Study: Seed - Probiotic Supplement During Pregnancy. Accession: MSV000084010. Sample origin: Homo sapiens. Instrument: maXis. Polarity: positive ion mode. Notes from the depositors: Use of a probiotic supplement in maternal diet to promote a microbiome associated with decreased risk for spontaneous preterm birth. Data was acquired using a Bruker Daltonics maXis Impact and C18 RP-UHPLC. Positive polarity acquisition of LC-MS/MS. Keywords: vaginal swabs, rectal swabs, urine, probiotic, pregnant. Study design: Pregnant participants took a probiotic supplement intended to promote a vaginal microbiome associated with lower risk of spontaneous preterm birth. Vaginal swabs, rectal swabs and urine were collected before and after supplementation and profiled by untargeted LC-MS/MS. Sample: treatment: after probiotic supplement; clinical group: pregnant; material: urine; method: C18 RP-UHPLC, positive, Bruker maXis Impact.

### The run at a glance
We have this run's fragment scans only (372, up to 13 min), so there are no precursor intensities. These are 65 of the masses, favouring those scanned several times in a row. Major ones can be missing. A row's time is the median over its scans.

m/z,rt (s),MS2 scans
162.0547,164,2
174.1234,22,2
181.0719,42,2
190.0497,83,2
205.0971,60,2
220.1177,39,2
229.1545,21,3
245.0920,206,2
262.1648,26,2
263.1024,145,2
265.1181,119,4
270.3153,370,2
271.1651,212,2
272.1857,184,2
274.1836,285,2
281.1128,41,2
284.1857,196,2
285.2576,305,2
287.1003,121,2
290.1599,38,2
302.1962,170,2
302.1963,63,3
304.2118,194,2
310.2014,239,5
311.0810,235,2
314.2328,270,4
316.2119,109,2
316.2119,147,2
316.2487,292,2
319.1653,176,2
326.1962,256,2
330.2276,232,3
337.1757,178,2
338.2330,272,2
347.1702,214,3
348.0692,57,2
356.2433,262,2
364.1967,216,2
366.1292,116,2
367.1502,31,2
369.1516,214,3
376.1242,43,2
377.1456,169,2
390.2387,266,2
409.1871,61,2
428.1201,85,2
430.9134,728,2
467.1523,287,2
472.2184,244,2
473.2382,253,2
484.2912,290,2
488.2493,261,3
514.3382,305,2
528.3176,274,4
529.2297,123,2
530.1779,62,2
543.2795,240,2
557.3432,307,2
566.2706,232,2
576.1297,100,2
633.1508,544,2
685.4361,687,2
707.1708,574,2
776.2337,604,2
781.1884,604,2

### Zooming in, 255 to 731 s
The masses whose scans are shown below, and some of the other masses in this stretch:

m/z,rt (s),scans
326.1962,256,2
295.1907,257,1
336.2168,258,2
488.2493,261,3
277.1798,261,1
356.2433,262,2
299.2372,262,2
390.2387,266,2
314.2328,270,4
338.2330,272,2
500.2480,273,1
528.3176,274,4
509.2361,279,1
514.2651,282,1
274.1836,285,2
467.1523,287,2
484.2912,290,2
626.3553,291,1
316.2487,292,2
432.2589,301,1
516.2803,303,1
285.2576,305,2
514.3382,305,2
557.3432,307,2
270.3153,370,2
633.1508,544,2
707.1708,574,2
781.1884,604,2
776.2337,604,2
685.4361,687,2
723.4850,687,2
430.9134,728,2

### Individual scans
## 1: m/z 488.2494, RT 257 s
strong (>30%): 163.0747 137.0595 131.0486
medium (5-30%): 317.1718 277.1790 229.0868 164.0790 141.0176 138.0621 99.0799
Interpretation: Tentatively CCCCCC(O)CC(=O)CCc1ccc(OC2OC(C(=O)O)C(O)C(O)C2O)c(OC)c1 or a related isomer (C23H34O10, [M+NH4]+). (p = 0.52). Class: Fatty Acyls. This scan alone may not settle the call.
Assigned peaks:
99.0799 C6H11O+
131.0486 C9H7O+
137.0595 C8H9O2+
141.0176 C6H5O4+
163.0747 C10H11O2+
277.1790 C17H25O3+
Possible structures for C23H34O10 [M+NH4]+ (probability):
CCCCCC(O)CC(=O)CCc1ccc(OC2OC(C(=O)O)C(O)C(O)C2O)c(OC)c1, p=0.14
other, p=0.86

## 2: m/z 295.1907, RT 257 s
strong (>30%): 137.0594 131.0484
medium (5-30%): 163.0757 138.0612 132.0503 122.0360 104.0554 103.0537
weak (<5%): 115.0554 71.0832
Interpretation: C17H27O4+; most likely C17H26O4 as [M+H]+. No structure assigned. (p = 0.99).
Assigned peaks:
103.0537 C8H7+
122.0360 C7H6O2+•
131.0484 C9H7O+
137.0594 C8H9O2+
163.0757 C10H11O2+
Possible structures for C17H26O4 [M+H]+ (probability):
3-hydroxy-1-(4-hydroxy-3-methoxyphenyl)decan-5-one, CCCCCC(=O)CC(O)CCc1ccc(O)c(OC)c1 (in silico), p=0.19
other, p=0.81

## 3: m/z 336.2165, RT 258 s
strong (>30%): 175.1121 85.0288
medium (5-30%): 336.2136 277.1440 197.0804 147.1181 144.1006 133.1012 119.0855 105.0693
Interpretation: C19H30NO4+; most likely C19H29NO4 as [M+H]+. No structure assigned. (p = 0.72). Class: Fatty Acyls.
Assigned peaks:
85.0288 C4H5O2+
105.0693 C8H9+
119.0855 C9H11+
133.1012 C10H13+
144.1006 C7H14NO2+
175.1121 C12H15O+
197.0804 C10H13O4+
336.2136 C19H30NO4+ (precursor)

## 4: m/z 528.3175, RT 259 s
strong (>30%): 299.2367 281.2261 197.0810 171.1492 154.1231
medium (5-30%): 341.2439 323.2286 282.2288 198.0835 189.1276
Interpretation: Tentative composition C27H46NO9+. This scan alone may not settle the call. (p = 0.74).
Assigned peaks:
154.1231 C9H16NO+
189.1276 C13H17O+
197.0810 C10H13O4+
281.2261 C21H29+
299.2367 C21H31O+

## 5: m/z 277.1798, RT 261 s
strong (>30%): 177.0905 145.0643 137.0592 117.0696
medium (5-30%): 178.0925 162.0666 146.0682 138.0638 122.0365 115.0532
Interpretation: The ion is C17H25O3+. (p = 1.00). Class: Phenols.
Assigned peaks:
115.0532 C9H7+
117.0696 C9H9+
122.0365 C7H6O2+•
137.0592 C8H9O2+
145.0643 C10H9O+
162.0666 C10H10O2+•
177.0905 C11H13O2+

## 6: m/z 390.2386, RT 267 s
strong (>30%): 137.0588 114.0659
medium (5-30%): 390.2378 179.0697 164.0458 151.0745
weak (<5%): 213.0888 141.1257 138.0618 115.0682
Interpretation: Tentative composition C21H32N3O4+. This ion alone may not settle the call. (p = 0.82).
Assigned peaks:
114.0659 C4H8N3O+
137.0588 C8H9O2+
151.0745 C9H11O2+
164.0458 C7H6N3O2+
179.0697 C10H11O3+
390.2378 C21H32N3O4+ (precursor)

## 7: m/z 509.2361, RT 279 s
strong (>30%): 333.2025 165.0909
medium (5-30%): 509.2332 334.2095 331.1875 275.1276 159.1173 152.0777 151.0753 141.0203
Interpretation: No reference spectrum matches. Formula: undetermined. Precursor loses C6H8O6 to 333.2025. Fragments with one fitting formula: 165.0909 C10H13O2+, 151.0753 C9H11O2+.

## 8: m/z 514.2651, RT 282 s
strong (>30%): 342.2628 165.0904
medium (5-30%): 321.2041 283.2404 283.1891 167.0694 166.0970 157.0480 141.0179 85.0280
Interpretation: The ion is C25H40NO10+. (p = 0.97).
Assigned peaks:
85.0280 C4H5O2+
141.0179 C6H5O4+
165.0904 C10H13O2+
167.0694 C9H11O3+
283.1891 C16H27O4+
283.2404 C21H31+
321.2041 C19H29O4+
342.2628 C19H36NO4+

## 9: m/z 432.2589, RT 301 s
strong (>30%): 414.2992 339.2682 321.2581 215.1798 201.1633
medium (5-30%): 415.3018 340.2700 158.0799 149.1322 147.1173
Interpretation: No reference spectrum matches. Formula: undetermined. Fragments with one fitting formula: 149.1322 C11H17+.

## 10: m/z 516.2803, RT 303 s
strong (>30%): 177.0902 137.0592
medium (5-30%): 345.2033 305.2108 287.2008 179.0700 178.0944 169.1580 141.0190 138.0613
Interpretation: C25H42NO10+; most likely C25H38O10 as [M+NH4]+. No structure assigned. (p = 0.95). Class: Fatty Acyls.
Assigned peaks:
137.0592 C8H9O2+
169.1580 C11H21O+
177.0902 C11H13O2+
179.0700 C10H11O3+
287.2008 C19H27O2+
305.2108 C19H29O3+

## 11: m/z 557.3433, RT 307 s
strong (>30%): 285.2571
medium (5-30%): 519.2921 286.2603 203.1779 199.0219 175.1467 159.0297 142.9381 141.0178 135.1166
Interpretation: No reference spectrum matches. Formula: undetermined. Fragments with one fitting formula: 141.0178 C6H5O4+, 135.1166 C10H15+.

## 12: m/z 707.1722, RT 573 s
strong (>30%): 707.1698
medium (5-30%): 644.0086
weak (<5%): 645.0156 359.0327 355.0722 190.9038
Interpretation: Reads as siloxane background ion. This scan alone may not settle the call. (p = 0.90)

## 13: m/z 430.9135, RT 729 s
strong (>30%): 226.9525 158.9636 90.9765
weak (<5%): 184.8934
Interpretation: Reads as salt cluster ion. (p = 0.80)

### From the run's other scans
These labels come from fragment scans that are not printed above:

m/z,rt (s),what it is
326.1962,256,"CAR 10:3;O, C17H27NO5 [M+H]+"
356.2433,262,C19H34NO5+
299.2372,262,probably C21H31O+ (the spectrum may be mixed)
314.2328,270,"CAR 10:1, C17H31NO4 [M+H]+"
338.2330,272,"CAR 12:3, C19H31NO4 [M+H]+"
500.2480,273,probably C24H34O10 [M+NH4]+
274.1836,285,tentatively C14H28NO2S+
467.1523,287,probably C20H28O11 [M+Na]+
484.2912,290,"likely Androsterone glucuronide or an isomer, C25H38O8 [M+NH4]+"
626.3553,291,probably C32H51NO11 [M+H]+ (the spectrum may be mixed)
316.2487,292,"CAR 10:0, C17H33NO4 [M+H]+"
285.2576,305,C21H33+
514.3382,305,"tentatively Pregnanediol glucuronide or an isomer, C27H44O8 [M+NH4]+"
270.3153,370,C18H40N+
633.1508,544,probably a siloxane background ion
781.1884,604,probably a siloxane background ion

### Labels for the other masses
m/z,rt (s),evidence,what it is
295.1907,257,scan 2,probably C17H26O4 [M+H]+
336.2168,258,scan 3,probably C19H29NO4 [M+H]+
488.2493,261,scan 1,"tentatively CCCCCC(O)CC(=O)CCc1ccc(OC2OC(C(=O)O)C(O)C(O)C2O)c(OC)c1 or an isomer, C23H34O10 [M+NH4]+"
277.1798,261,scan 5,C17H25O3+
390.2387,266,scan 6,tentatively C21H32N3O4+
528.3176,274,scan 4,tentatively C27H46NO9+
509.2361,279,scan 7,no label
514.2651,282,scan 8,C25H40NO10+
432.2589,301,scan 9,no label
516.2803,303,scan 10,probably C25H38O10 [M+NH4]+
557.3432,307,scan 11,no label
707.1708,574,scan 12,probably a siloxane background ion
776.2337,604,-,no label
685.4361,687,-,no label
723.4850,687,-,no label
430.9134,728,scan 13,probably a salt cluster ion